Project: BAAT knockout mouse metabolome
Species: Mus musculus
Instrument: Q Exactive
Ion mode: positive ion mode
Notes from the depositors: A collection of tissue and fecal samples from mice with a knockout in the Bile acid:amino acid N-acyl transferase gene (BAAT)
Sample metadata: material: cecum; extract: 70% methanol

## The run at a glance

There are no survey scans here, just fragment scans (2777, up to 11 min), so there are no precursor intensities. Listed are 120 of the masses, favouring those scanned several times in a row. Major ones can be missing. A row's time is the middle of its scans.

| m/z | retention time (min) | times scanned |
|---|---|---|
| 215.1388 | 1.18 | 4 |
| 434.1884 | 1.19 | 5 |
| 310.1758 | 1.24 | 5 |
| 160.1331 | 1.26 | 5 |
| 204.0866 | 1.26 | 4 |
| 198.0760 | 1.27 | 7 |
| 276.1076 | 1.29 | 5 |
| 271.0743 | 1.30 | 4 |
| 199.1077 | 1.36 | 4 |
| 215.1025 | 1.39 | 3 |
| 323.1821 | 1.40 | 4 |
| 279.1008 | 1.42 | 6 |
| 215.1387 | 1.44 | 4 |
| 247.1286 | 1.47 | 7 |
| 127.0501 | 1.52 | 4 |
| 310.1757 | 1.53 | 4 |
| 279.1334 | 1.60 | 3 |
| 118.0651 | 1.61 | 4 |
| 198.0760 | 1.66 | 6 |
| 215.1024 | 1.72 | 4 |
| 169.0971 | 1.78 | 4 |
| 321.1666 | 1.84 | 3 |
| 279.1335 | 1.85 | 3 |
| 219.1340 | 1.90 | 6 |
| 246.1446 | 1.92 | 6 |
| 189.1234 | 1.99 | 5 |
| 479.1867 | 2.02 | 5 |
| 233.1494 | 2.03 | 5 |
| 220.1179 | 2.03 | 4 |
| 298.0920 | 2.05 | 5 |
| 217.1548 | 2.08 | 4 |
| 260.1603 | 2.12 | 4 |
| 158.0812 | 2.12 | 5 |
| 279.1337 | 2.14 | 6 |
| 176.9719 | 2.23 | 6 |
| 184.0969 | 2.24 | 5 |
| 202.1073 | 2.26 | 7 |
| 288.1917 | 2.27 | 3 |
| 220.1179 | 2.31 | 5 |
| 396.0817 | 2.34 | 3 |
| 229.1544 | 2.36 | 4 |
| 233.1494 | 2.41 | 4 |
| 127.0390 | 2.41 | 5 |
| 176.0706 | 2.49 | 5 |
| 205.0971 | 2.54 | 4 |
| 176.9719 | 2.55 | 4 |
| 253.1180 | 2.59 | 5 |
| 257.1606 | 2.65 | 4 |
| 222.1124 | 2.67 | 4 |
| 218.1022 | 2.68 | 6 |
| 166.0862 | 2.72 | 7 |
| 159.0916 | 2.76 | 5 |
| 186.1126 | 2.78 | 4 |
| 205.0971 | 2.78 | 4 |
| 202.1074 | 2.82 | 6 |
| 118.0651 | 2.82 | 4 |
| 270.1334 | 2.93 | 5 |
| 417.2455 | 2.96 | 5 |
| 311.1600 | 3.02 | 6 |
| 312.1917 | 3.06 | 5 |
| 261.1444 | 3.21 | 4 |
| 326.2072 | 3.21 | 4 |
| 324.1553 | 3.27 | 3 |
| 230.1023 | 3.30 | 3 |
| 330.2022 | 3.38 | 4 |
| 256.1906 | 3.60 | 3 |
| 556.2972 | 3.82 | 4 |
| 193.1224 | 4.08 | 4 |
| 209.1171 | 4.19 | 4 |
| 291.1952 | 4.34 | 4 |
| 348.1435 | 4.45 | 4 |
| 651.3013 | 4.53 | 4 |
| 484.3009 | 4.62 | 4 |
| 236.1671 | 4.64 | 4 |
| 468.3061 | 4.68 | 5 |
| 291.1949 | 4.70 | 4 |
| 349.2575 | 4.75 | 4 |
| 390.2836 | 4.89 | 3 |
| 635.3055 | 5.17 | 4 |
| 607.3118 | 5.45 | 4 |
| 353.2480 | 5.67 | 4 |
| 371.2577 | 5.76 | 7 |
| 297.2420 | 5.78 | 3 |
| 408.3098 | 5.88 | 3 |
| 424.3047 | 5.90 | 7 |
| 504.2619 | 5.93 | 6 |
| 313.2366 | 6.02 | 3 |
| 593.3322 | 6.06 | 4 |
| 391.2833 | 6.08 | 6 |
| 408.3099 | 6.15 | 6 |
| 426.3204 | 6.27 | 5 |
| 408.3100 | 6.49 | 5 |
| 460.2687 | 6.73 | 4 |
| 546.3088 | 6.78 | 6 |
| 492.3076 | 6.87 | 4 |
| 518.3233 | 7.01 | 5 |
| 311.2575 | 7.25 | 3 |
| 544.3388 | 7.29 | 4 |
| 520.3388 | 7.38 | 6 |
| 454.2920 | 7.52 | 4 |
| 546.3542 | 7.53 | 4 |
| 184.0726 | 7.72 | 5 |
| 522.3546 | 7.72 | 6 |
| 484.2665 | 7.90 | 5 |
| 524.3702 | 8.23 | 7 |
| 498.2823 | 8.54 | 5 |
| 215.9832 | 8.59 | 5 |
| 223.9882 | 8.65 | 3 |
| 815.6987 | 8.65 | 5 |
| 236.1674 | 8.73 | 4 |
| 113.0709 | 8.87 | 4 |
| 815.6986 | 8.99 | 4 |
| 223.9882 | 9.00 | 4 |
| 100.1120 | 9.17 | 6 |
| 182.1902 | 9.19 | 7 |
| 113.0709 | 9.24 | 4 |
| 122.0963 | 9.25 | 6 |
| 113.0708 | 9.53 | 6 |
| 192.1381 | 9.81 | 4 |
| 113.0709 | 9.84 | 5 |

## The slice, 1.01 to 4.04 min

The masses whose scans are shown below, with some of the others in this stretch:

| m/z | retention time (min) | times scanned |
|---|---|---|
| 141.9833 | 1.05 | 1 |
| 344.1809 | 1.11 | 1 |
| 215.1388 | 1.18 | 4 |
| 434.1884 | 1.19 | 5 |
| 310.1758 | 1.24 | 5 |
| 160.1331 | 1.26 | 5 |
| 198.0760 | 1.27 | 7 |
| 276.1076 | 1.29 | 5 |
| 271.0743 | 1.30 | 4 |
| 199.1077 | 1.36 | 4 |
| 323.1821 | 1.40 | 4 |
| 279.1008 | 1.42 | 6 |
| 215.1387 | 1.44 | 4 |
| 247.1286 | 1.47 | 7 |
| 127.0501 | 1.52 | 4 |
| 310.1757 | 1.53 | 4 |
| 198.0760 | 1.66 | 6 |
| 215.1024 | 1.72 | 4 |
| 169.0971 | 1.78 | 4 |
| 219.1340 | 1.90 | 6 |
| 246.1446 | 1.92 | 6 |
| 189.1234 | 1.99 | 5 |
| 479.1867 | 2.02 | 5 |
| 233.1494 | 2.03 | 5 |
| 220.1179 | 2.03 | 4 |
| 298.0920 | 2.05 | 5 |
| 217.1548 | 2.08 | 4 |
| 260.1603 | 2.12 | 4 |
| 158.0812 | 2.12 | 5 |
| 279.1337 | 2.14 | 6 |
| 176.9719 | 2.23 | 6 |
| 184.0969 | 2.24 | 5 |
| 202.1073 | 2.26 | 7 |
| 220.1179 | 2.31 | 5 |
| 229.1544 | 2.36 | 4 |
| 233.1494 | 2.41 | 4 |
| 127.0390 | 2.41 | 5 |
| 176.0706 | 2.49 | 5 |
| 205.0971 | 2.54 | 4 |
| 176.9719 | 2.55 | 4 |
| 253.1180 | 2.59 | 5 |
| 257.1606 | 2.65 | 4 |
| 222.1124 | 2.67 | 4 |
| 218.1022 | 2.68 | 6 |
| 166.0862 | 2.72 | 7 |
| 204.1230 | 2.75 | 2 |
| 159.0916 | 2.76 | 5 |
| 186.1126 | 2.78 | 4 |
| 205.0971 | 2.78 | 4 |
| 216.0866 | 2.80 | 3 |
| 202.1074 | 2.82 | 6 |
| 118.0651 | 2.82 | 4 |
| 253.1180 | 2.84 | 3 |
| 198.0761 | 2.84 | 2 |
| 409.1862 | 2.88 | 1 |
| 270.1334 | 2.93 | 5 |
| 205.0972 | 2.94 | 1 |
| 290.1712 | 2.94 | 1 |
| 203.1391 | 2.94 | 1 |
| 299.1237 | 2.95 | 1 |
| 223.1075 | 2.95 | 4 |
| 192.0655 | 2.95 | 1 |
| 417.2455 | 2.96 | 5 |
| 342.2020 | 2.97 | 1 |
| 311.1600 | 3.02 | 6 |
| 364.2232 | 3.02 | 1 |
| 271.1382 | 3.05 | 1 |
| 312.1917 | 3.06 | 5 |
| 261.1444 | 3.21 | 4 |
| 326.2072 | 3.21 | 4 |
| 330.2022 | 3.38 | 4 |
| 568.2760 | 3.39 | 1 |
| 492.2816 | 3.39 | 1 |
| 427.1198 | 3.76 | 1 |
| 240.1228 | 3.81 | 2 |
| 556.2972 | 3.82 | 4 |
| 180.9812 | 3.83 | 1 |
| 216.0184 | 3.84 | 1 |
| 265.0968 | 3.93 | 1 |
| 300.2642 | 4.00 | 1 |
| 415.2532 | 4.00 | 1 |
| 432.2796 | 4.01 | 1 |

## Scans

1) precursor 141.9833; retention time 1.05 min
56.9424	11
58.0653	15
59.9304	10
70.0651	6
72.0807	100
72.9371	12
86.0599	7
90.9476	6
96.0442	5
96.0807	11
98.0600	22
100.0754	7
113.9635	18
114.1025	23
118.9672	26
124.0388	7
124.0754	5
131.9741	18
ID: Likely chromium adduct ion: CrC2H6N2O2+. A better scan would help confirm this.

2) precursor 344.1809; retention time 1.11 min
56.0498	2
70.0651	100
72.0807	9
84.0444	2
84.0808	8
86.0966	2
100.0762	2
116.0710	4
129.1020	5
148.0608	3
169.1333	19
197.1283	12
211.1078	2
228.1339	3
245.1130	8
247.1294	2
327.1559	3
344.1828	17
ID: [M+H]+ of C15H25N3O6; probably Pro-Val-Glu, CC(C)C(NC(=O)C1CCCN1)C(=O)NC(CCC(=O)O)C(=O)O or a near isomer.
Peaks:
70.0651 C4H8N+
72.0807 C4H10N+
84.0808 C5H10N+
116.0710 C5H10NO2+
129.1020 C6H13N2O+
169.1333 C9H17N2O+ loss of C6H9NO5
197.1283 C10H17N2O2+ loss of C5H9NO4
245.1130 C10H17N2O5+ loss of C5H9NO
344.1828 C15H26N3O6+ (precursor)

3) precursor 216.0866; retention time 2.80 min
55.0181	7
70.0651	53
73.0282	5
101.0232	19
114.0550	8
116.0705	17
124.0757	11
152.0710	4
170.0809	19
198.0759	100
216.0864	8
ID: Likely Succinyl-L-proline, O=C(O)CCC(=O)N1CCCC1C(=O)O (C9H13NO5, [M+H]+). Class: Carboxylic acids and derivatives.
Chance of each structure for C9H13NO5 [M+H]+:
0.78 Succinyl-L-proline, O=C(O)CCC(=O)N1CCCC1C(=O)O
0.22 something else
Peaks:
55.0181 C3H3O+ loss of C6H11NO4
70.0651 C4H8N+ pyrrolinium (proline/pyrrolidine immonium)
73.0282 C3H5O2+ loss of C6H9NO3
101.0232 C4H5O3+ (*C(=O)CCC(=O)O)
114.0550 C5H8NO2+ (*N1CCCC1C(=O)O)
116.0705 C5H10NO2+ (*N1CCCC1C(=O)O)
124.0757 C7H10NO+ loss of C2H4O4
152.0710 C8H10NO2+ loss of CH2O2 + H2O
170.0809 C8H12NO3+ loss of CH2O2
198.0759 C9H12NO4+ loss of H2O
216.0864 C9H14NO5+ (precursor)

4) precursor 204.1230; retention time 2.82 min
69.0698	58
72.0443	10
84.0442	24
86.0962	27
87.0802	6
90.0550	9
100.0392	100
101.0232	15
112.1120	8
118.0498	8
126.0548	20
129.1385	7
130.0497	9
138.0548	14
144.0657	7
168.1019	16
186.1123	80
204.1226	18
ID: Composition C9H18NO4+; not identified further.
Peaks:
69.0698 C5H9+ loss of C4H9NO4
72.0443 C3H6NO+ loss of C6H12O3
84.0442 C4H6NO+ loss of C5H12O3
86.0962 C5H12N+ loss of C4H6O4
87.0802 C5H11O+ loss of C4H7NO3
90.0550 C3H8NO2+ loss of C6H10O2
100.0392 C4H6NO2+ loss of C5H12O2
101.0232 C4H5O3+ loss of C5H13NO
112.1120 C7H14N+ loss of C2H4O4
118.0498 C4H8NO3+ loss of C5H10O
126.0548 C6H8NO2+
130.0497 C5H8NO3+ loss of C4H10O
138.0548 C7H8NO2+
144.0657 C6H10NO3+ loss of C3H8O
168.1019 C9H14NO2+ loss of 2 H2O
186.1123 C9H16NO3+ loss of H2O
204.1226 C9H18NO4+ (precursor)

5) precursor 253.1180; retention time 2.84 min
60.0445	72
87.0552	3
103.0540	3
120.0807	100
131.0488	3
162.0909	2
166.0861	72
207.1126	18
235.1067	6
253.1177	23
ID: C12H16N2O4, [M+H]+: Ser-phe or an isomer (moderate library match). NC(CO)C(=O)NC(Cc1ccccc1)C(=O)O.
Peaks:
60.0445 C2H6NO+ loss of C10H11NO3
87.0552 C3H7N2O+ loss of C9H10O3
120.0807 C8H10N+ loss of C4H7NO4
131.0488 C9H7O+ loss of C3H10N2O3
162.0909 C10H12NO+ loss of C2H5NO3
166.0861 C9H12NO2+ loss of C3H5NO2
207.1126 C11H15N2O2+ loss of CH2O2
235.1067 C12H15N2O3+ loss of H2O
253.1177 C12H17N2O4+ (precursor)

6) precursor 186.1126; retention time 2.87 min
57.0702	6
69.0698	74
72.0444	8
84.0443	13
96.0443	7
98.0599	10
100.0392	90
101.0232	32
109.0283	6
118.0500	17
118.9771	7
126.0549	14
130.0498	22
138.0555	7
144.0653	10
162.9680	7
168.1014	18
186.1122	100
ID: Composition C9H16NO3+; not identified further.
Peaks:
57.0702 C4H9+ loss of C5H7NO3
69.0698 C5H9+ loss of C4H7NO3
72.0444 C3H6NO+ loss of C6H10O2
84.0443 C4H6NO+ loss of C5H10O2
96.0443 C5H6NO+ loss of C4H10O2
98.0599 C5H8NO+ loss of C4H8O2
100.0392 C4H6NO2+ loss of C5H10O
101.0232 C4H5O3+ loss of C5H11N
109.0283 C6H5O2+
118.0500 C4H8NO3+ loss of C5H8
126.0549 C6H8NO2+ loss of C3H8O
130.0498 C5H8NO3+ loss of C4H8
138.0555 C7H8NO2+
144.0653 C6H10NO3+ loss of C3H6
168.1014 C9H14NO2+ loss of H2O
186.1122 C9H16NO3+ (precursor)

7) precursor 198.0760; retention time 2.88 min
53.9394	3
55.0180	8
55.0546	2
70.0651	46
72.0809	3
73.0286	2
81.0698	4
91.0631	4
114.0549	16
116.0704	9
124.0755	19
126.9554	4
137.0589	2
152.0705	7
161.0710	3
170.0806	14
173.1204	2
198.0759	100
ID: Elutes with scan 3, and together they fit one molecule, C9H13NO5, as [M+H]+ there and [M+H-H2O]+ here. So this ion is probably C9H12NO4+.
Peaks:
55.0180 C3H3O+ loss of C6H9NO3
55.0546 C4H7+ loss of C5H5NO4
70.0651 C4H8N+ loss of C5H4O4
73.0286 C3H5O2+ loss of C6H7NO2
81.0698 C6H9+ loss of C3H3NO4
114.0549 C5H8NO2+ loss of C4H4O2
116.0704 C5H10NO2+ loss of C4H2O2
124.0755 C7H10NO+ loss of C2H2O3
137.0589 C8H9O2+ loss of CH3NO2
152.0705 C8H10NO2+ loss of CH2O2
170.0806 C8H12NO3+ loss of CO
198.0759 C9H12NO4+ (precursor)

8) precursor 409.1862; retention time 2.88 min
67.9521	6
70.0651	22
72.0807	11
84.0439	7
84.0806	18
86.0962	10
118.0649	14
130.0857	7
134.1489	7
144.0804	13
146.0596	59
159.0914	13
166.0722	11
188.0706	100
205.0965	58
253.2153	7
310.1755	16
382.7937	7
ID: Composition C22H25N4O4+; not identified further.
Peaks:
70.0651 C4H8N+
72.0807 C4H10N+
84.0439 C4H6NO+
84.0806 C5H10N+
86.0962 C5H12N+
118.0649 C8H8N+
130.0857 C6H12NO2+
144.0804 C10H10N+
146.0596 C9H8NO+
159.0914 C10H11N2+
188.0706 C11H10NO2+
205.0965 C11H13N2O2+

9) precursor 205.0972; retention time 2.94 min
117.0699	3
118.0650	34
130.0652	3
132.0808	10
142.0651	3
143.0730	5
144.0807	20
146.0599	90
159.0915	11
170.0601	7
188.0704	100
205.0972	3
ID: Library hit: Tryptophan; C11H12N2O2; [M+H]+; NC(Cc1c[nH]c2ccccc12)C(=O)O. The isomer O=C(O)CNCc1c[nH]c2ccccc12 fits about as well.
Peaks:
117.0699 C9H9+ loss of C2H4N2O2
118.0650 C8H8N+ loss of C3H5NO2
130.0652 C9H8N+ loss of C2H5NO2
132.0808 C9H10N+ loss of C2H3NO2
142.0651 C10H8N+ loss of CH5NO2
144.0807 C10H10N+ loss of CH3NO2
146.0599 C9H8NO+ loss of C2H5NO
159.0915 C10H11N2+ loss of CH2O2
170.0601 C11H8NO+ loss of H2O + NH3
188.0704 C11H10NO2+ loss of NH3
205.0972 C11H13N2O2+ (precursor)

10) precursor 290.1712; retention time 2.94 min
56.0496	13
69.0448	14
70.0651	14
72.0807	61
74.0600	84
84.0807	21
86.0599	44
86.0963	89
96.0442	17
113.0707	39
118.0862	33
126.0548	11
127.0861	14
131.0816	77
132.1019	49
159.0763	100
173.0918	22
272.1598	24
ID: Likely formula C12H23N3O5 ([M+H]+, ion C12H24N3O5+).
Chance of each structure for C12H23N3O5 [M+H]+:
0.15 Gly-Thr-Leu, CC(C)CC(NC(=O)C(NC(=O)CN)C(C)O)C(=O)O
0.03 Gly-Thr-Ile, CCC(C)C(NC(=O)C(NC(=O)CN)C(C)O)C(=O)O
0.82 something else
Peaks:
56.0496 C3H6N+
69.0448 C3H5N2+
70.0651 C4H8N+
72.0807 C4H10N+
74.0600 C3H8NO+
84.0807 C5H10N+
86.0599 C4H8NO+
86.0963 C5H12N+
96.0442 C5H6NO+ loss of C7H18N2O4
113.0707 C5H9N2O+ loss of C7H15NO4
118.0862 C5H12NO2+ loss of C7H12N2O3
126.0548 C6H8NO2+ loss of C6H16N2O3
127.0861 C6H11N2O+ loss of C6H13NO4
131.0816 C5H11N2O2+ loss of C7H13NO3
132.1019 C6H14NO2+ loss of C6H10N2O3
159.0763 C6H11N2O3+ loss of C6H13NO2
173.0918 C7H13N2O3+ loss of C5H11NO2
272.1598 C12H22N3O4+ loss of H2O

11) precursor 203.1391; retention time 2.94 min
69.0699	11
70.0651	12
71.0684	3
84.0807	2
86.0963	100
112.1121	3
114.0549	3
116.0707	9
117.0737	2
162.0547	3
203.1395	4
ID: Likely formula C9H18N2O3 ([M+H]+, ion C9H19N2O3+). Class: Carboxylic acids and derivatives.
Chance of each structure for C9H18N2O3 [M+H]+:
0.12 Ala-Ile, CCC(C)C(NC(=O)C(C)N)C(=O)O
0.04 Ala-Leu, CC(C)CC(NC(=O)C(C)N)C(=O)O
0.84 something else
Peaks:
69.0699 C5H9+ loss of C4H10N2O3
70.0651 C4H8N+ loss of C5H11NO3
86.0963 C5H12N+ loss of C4H7NO3
116.0707 C5H10NO2+ loss of C4H9NO
203.1395 C9H19N2O3+ (precursor)

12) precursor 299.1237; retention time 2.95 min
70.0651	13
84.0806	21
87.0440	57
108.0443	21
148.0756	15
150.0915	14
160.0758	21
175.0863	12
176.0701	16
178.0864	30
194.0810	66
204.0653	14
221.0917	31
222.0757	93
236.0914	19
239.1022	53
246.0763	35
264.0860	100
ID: Composition C13H19N2O6+; not identified further.
Peaks:
70.0651 C4H8N+
84.0806 C5H10N+
87.0440 C4H7O2+
108.0443 C6H6NO+ loss of C7H13NO5
148.0756 C9H10NO+ loss of C4H9NO5
150.0915 C9H12NO+ loss of C4H7NO5
160.0758 C10H10NO+ loss of C3H9NO5
175.0863 C10H11N2O+ loss of C3H8O5
176.0701 C10H10NO2+ loss of C3H9NO4
178.0864 C10H12NO2+ loss of C3H7NO4
194.0810 C10H12NO3+ loss of C3H7NO3
204.0653 C11H10NO3+
221.0917 C11H13N2O3+ loss of C2H6O3
222.0757 C11H12NO4+ loss of C2H7NO2
236.0914 C12H14NO4+ loss of CH5NO2
239.1022 C11H15N2O4+ loss of C2H4O2
246.0763 C13H12NO4+ loss of 2 H2O + NH3
264.0860 C13H14NO5+ loss of H2O + NH3

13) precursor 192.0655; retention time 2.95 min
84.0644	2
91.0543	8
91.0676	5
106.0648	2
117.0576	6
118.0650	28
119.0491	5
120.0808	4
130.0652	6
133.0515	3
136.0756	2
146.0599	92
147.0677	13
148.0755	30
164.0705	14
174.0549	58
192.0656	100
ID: Composition C10H10NO3+; not identified further.
Peaks:
91.0543 C7H7+ loss of C3H3NO3
118.0650 C8H8N+ loss of C2H2O3
119.0491 C8H7O+ loss of C2H3NO2
120.0808 C8H10N+ loss of C2O3
130.0652 C9H8N+ loss of CH2O3
146.0599 C9H8NO+ loss of CH2O2
147.0677 C9H9NO+•
148.0755 C9H10NO+ loss of CO2
164.0705 C9H10NO2+ loss of CO
174.0549 C10H8NO2+ loss of H2O
192.0656 C10H10NO3+ (precursor)

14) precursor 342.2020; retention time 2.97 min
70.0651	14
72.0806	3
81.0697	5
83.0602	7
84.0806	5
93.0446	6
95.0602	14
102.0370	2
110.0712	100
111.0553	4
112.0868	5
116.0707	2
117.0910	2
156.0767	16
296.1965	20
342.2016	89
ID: Likely formula C16H27N3O5 ([M+H]+, ion C16H28N3O5+). Class: Carboxylic acids and derivatives.
Chance of each structure for C16H27N3O5 [M+H]+:
0.16 O=C(CC(O)CCCCCCCO)NC(Cc1cnc[nH]1)C(=O)O (in silico)
0.84 something else
Peaks:
70.0651 C4H8N+
81.0697 C6H9+
83.0602 C4H7N2+
84.0806 C5H10N+
93.0446 C5H5N2+
95.0602 C5H7N2+
110.0712 C5H8N3+
112.0868 C5H10N3+
156.0767 C6H10N3O2+ loss of C10H18O3
296.1965 C15H26N3O3+ loss of CH2O2
342.2016 C16H28N3O5+ (precursor)

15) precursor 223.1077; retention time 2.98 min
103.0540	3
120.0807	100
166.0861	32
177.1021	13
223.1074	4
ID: Glycyl-L-phenylalanine, C11H14N2O3, [M+H]+, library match (level 2). SMILES NCC(=O)NC(Cc1ccccc1)C(=O)O.
Peaks:
103.0540 C8H7+ loss of C3H8N2O3
120.0807 C8H10N+ phenylalanine immonium
166.0861 C9H12NO2+ (*NC(Cc1ccccc1)C(=O)O)
177.1021 C10H13N2O+ loss of CH2O2
223.1074 C11H15N2O3+ (precursor)

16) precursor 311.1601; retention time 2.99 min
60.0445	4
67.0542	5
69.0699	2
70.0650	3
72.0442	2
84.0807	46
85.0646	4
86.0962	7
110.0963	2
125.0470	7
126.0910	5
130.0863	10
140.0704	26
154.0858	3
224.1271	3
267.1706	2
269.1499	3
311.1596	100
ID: Likely formula C15H22N2O5 ([M+H]+, ion C15H23N2O5+).
Chance of each structure for C15H22N2O5 [M+H]+:
0.07 COc1cn(CCCCC(NC(C)=O)C(=O)O)c(C)cc1=O (in silico)
0.03 CCc1c(O)c(=O)ccn1CCCCC(NC(C)=O)C(=O)O (in silico)
0.90 something else
Peaks:
60.0445 C2H6NO+
67.0542 C5H7+
69.0699 C5H9+
70.0650 C4H8N+
72.0442 C3H6NO+
84.0807 C5H10N+
85.0646 C5H9O+
86.0962 C5H12N+
110.0963 C7H12N+
125.0470 C6H7NO2+•
126.0910 C7H12NO+ loss of C8H11NO4
130.0863 C6H12NO2+ loss of C9H11NO3
140.0704 C7H10NO2+ loss of C8H13NO3
154.0858 C8H12NO2+ loss of C7H11NO3
224.1271 C12H18NO3+ loss of C3H5NO2
269.1499 C13H21N2O4+ loss of C2H2O
311.1596 C15H23N2O5+ (precursor)

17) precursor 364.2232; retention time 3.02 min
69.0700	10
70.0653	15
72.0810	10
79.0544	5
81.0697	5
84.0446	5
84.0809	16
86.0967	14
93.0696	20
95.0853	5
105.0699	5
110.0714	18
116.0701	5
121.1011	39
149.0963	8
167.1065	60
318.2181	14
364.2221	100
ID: Best ion formula, uncertain: C19H30N3O4+.
Peaks:
69.0700 C5H9+
70.0653 C4H8N+
72.0810 C4H10N+
79.0544 C6H7+
81.0697 C6H9+
84.0446 C4H6NO+
84.0809 C5H10N+
86.0967 C5H12N+
93.0696 C7H9+
95.0853 C7H11+
105.0699 C8H9+
110.0714 C5H8N3+
116.0701 C5H10NO2+
121.1011 C9H13+
149.0963 C10H13O+
167.1065 C10H15O2+ loss of C9H15N3O2
318.2181 C18H28N3O2+ loss of CH2O2
364.2221 C19H30N3O4+ (precursor)

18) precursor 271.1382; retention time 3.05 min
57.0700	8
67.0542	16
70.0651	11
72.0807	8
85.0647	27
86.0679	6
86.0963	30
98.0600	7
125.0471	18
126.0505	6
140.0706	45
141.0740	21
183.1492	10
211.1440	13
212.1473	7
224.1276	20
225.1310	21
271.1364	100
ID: By mass alone: 140.0706 C7H10NO2+, 98.0600 C5H8NO+, 86.0963 C5H12N+, 72.0807 C4H10N+, 70.0651 C4H8N+, 67.0542 C5H7+, 57.0700 C4H9+.

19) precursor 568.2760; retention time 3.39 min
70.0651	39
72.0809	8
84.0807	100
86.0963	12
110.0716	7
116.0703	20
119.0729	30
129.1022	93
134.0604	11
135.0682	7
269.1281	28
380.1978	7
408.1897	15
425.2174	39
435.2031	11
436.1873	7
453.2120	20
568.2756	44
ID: By mass alone: 129.1022 C6H13N2O+, 116.0703 C5H10NO2+, 86.0963 C5H12N+, 84.0807 C5H10N+, 72.0809 C4H10N+, 70.0651 C4H8N+. Formula candidates: C29H38N5O7+ 0.24.

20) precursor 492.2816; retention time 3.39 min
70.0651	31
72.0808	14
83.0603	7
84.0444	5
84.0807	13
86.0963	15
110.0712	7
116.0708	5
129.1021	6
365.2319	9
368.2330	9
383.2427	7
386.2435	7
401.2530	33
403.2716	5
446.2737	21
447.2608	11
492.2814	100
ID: Mass differences fit CH3NO to 447.2608. By mass alone: 129.1021 C6H13N2O+, 116.0708 C5H10NO2+, 110.0712 C5H8N3+, 86.0963 C5H12N+, 84.0807 C5H10N+, 84.0444 C4H6NO+, 83.0603 C4H7N2+, 72.0808 C4H10N+, 70.0651 C4H8N+.

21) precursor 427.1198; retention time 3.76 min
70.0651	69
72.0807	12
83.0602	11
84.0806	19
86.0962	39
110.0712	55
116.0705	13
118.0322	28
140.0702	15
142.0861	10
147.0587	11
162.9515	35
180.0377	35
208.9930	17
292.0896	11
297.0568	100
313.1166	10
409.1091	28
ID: Mass differences fit H2O to 409.1091. By mass alone: 142.0861 C7H12NO2+, 140.0702 C7H10NO2+, 116.0705 C5H10NO2+, 110.0712 C5H8N3+, 86.0962 C5H12N+, 84.0806 C5H10N+, 83.0602 C4H7N2+, 72.0807 C4H10N+, 70.0651 C4H8N+.

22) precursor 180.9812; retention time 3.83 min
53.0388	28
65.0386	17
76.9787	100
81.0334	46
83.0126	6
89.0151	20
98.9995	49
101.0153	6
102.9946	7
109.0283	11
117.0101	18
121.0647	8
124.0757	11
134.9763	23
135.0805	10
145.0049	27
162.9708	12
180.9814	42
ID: Likely formula C6H6Cl2O2 ([M+H]+, ion C6H7Cl2O2+).
Chance of each structure for C6H6Cl2O2 [M+H]+:
0.17 1,6-dichlorohex-3-ene-2,5-dione, O=C(C=CC(=O)CCl)CCl
0.83 something else
Peaks:
53.0388 C4H5+ loss of C2H2Cl2O2
65.0386 C5H5+ loss of CH2Cl2O2
76.9787 C2H2ClO+ loss of C4H5ClO
81.0334 C5H5O+ loss of CH2Cl2O
83.0126 C4H3O2+ loss of C2H4Cl2
89.0151 C4H6Cl+ loss of C2HClO2
98.9995 C5H4Cl+ loss of CH3ClO2
101.0153 C5H6Cl+ loss of CHClO2
102.9946 C4H4ClO+ loss of C2H3ClO
117.0101 C5H6ClO+ loss of CHClO
134.9763 C5H5Cl2+ loss of CH2O2
145.0049 C6H6ClO2+ loss of HCl
162.9708 C6H5Cl2O+ loss of H2O
180.9814 C6H7Cl2O2+ (precursor)

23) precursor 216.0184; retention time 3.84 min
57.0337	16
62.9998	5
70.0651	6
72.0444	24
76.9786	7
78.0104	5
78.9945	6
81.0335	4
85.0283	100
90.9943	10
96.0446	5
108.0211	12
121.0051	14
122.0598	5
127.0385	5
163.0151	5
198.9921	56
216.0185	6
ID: Reads as metal adduct ion.

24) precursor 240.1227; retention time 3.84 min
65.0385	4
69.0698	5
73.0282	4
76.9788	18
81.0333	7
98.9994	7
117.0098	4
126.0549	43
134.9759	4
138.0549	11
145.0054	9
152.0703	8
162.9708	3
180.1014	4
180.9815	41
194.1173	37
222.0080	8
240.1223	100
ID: Likely formula C12H17NO4 ([M+H]+, ion C12H18NO4+). A better scan would help confirm this.
Peaks:
65.0385 C5H5+ loss of C7H13NO4
69.0698 C5H9+ loss of C7H9NO4
73.0282 C3H5O2+ loss of C9H13NO2
81.0333 C5H5O+ loss of C7H13NO3
126.0549 C6H8NO2+ loss of C6H10O2
138.0549 C7H8NO2+ loss of C5H10O2
152.0703 C8H10NO2+ loss of C4H8O2
180.1014 C10H14NO2+ loss of C2H4O2
194.1173 C11H16NO2+ loss of CH2O2
240.1223 C12H18NO4+ (precursor)

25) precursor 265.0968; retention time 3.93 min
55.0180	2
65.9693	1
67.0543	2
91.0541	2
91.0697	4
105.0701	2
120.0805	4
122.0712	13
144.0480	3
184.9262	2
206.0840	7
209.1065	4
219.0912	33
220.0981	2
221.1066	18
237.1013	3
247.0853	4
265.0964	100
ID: Likely formula C16H12N2O2 ([M+H]+, ion C16H13N2O2+).
Peaks:
55.0180 C3H3O+
67.0543 C5H7+ loss of C11H6N2O2
91.0541 C7H7+ loss of C9H6N2O2
105.0701 C8H9+ loss of C8H4N2O2
206.0840 C14H10N2+•
209.1065 C14H13N2+ loss of C2O2
219.0912 C15H11N2+ loss of CH2O2
221.1066 C15H13N2+ loss of CO2
237.1013 C15H13N2O+ loss of CO
247.0853 C16H11N2O+ loss of H2O
265.0964 C16H13N2O2+ (precursor)

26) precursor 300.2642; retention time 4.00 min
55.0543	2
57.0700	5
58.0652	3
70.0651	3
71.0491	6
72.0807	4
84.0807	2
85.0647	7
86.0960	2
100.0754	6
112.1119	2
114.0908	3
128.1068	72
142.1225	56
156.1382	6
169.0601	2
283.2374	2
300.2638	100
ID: Best ion formula, uncertain: C16H34N3O2+. A better scan would help confirm this.
Peaks:
57.0700 C4H9+
71.0491 C4H7O+
72.0807 C4H10N+
85.0647 C5H9O+
100.0754 C5H10NO+
114.0908 C6H12NO+ loss of C10H22N2O
128.1068 C7H14NO+ loss of C9H20N2O
142.1225 C8H16NO+ loss of C8H18N2O
156.1382 C9H18NO+ loss of C7H16N2O
300.2638 C16H34N3O2+ (precursor)

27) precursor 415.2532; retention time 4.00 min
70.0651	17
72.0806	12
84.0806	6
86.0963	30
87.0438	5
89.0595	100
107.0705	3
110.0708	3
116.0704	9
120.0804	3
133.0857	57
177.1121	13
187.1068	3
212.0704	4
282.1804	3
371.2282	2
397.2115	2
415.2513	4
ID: By mass alone: 133.0857 C6H13O3+, 116.0704 C5H10NO2+, 89.0595 C4H9O2+, 86.0963 C5H12N+, 84.0806 C5H10N+, 72.0806 C4H10N+, 70.0651 C4H8N+.

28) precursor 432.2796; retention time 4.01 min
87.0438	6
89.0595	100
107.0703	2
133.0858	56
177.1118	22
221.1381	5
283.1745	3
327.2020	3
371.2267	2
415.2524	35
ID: Likely Nonaethylene glycol, OCCOCCOCCOCCOCCOCCOCCOCCOCCO (C18H38O10, [M+NH4]+).
Chance of each structure for C18H38O10 [M+NH4]+:
0.88 Nonaethylene glycol, OCCOCCOCCOCCOCCOCCOCCOCCOCCO
0.12 something else
Peaks:
87.0438 C4H7O2+
89.0595 C4H9O2+ (*CCOCCO)
133.0858 C6H13O3+ (*CCOCCOCCO)
177.1118 C8H17O4+ (*CCOCCOCCOCCO)
221.1381 C10H21O5+ (*CCOCCOCCOCCOCCO)
415.2524 C18H39O10+ loss of NH3

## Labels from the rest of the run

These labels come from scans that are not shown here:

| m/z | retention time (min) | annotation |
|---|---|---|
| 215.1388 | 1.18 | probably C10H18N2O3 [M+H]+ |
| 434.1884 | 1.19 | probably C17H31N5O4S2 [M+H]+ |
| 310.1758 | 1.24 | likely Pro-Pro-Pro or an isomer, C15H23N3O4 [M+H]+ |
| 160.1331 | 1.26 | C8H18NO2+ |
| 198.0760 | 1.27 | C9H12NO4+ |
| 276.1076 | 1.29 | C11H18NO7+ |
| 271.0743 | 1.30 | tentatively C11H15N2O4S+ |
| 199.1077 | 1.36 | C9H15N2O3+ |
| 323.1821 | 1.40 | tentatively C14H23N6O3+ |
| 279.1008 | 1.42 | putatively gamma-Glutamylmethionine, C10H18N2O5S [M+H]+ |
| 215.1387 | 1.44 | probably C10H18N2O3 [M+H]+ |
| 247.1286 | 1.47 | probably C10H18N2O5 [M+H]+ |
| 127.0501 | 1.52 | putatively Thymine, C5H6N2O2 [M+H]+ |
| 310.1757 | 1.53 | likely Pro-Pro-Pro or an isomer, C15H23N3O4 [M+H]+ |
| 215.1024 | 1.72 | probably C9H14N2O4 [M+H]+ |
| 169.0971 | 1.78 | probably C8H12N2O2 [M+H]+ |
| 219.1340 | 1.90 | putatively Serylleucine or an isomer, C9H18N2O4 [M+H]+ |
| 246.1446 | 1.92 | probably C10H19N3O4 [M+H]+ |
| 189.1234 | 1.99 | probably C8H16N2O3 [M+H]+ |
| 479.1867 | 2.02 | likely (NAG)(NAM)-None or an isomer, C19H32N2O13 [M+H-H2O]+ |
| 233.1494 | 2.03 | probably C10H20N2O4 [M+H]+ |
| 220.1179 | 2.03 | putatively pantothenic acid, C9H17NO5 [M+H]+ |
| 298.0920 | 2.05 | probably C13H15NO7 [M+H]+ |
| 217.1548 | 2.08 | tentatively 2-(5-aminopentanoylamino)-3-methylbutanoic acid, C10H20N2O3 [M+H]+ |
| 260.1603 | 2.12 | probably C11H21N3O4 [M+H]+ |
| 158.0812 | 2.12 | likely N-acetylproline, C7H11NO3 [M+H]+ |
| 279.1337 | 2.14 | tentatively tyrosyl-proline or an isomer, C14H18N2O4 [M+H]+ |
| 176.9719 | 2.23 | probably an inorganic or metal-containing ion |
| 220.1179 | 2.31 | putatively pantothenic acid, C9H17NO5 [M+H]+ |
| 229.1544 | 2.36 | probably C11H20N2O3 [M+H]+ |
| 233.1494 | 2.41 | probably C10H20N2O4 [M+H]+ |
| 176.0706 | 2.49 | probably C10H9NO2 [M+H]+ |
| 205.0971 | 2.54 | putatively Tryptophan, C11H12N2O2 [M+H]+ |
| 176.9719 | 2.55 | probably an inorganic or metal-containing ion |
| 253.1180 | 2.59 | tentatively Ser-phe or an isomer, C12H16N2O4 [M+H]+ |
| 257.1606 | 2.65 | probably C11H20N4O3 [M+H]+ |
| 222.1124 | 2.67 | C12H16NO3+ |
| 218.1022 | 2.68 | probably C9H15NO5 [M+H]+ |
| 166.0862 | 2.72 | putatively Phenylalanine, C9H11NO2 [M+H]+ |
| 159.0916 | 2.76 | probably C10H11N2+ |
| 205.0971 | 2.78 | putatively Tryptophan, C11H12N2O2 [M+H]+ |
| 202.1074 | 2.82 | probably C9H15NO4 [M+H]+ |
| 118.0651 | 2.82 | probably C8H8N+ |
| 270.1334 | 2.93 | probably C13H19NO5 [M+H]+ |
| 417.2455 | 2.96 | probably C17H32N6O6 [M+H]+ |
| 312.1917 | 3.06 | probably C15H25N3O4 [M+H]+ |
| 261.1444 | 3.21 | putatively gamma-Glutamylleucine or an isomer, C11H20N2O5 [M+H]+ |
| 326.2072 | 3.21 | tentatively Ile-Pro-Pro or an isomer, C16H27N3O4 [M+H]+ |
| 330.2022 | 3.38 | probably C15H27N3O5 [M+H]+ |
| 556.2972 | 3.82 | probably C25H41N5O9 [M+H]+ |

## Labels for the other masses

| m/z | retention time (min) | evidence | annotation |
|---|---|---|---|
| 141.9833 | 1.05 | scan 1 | probably a chromium adduct ion |
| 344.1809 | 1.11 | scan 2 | likely Pro-Val-Glu or an isomer, C15H25N3O6 [M+H]+ |
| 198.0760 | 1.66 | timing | probably [M+H-NH3]+ of the molecule that gives 215.1024 (C9H14N2O4) |
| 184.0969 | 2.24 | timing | probably [M+H-2H2O]+ of the molecule that gives 220.1179 (putatively pantothenic acid) |
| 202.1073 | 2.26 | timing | probably [M+H-H2O]+ of the molecule that gives 220.1179 (putatively pantothenic acid) |
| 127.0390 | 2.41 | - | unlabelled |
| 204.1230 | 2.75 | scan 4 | C9H18NO4+ |
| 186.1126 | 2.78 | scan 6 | C9H16NO3+ |
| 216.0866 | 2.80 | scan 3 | likely Succinyl-L-proline, C9H13NO5 [M+H]+ |
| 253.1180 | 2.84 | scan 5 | tentatively Ser-phe or an isomer, C12H16N2O4 [M+H]+ |
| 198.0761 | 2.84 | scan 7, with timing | probably [M+H-H2O]+ of the molecule that gives 216.0866 (likely Succinyl-L-proline) |
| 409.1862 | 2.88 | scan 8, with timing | probably [2M+H]+ of the molecule that gives 205.0972 (putatively Tryptophan or an isomer) |
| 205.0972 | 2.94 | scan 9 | putatively Tryptophan or an isomer, C11H12N2O2 [M+H]+ |
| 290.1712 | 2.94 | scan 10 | probably C12H23N3O5 [M+H]+ |
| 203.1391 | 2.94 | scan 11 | probably C9H18N2O3 [M+H]+ |
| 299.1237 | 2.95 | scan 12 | C13H19N2O6+ |
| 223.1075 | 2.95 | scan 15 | putatively Glycyl-L-phenylalanine, C11H14N2O3 [M+H]+ |
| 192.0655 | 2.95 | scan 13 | C10H10NO3+ |
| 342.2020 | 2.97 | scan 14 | probably C16H27N3O5 [M+H]+ |
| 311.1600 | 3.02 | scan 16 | probably C15H22N2O5 [M+H]+ |
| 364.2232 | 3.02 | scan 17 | tentatively C19H30N3O4+ |
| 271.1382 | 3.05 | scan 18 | unlabelled |
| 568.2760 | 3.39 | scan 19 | unlabelled |
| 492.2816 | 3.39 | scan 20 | unlabelled |
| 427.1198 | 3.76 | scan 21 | unlabelled |
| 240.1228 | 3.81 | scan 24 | probably C12H17NO4 [M+H]+ |
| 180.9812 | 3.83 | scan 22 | probably C6H6Cl2O2 [M+H]+ |
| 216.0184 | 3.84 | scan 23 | probably a metal adduct ion |
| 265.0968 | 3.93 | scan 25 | probably C16H12N2O2 [M+H]+ |
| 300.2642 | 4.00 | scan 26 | tentatively C16H34N3O2+ |
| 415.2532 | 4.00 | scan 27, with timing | probably [M+H]+ of the molecule that gives 432.2796 (likely Nonaethylene glycol), usually a lab contaminant |
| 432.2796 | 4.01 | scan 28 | likely Nonaethylene glycol, C18H38O10 [M+NH4]+, usually a lab contaminant |

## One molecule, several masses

- At 1.72 min, 2 masses probably come from one molecule, C9H14N2O4: 215.1024 [M+H]+ and 198.0760 [M+H-NH3]+.
- At 2.31 min, 3 masses probably come from one molecule, putatively pantothenic acid (C9H17NO5): 220.1179 [M+H]+, 202.1073 [M+H-H2O]+ and 184.0969 [M+H-2H2O]+.
- At 2.80 min, 2 masses probably come from one molecule, likely Succinyl-L-proline (C9H13NO5): 216.0866 [M+H]+ and 198.0761 [M+H-H2O]+.
- At 2.94 min, 2 masses probably come from one molecule, putatively Tryptophan or an isomer (C11H12N2O2): 205.0972 [M+H]+ and 409.1862 [2M+H]+.
- At 4.01 min, 2 masses probably come from one molecule, likely Nonaethylene glycol (C18H38O10), usually a lab contaminant: 432.2796 [M+NH4]+ and 415.2532 [M+H]+.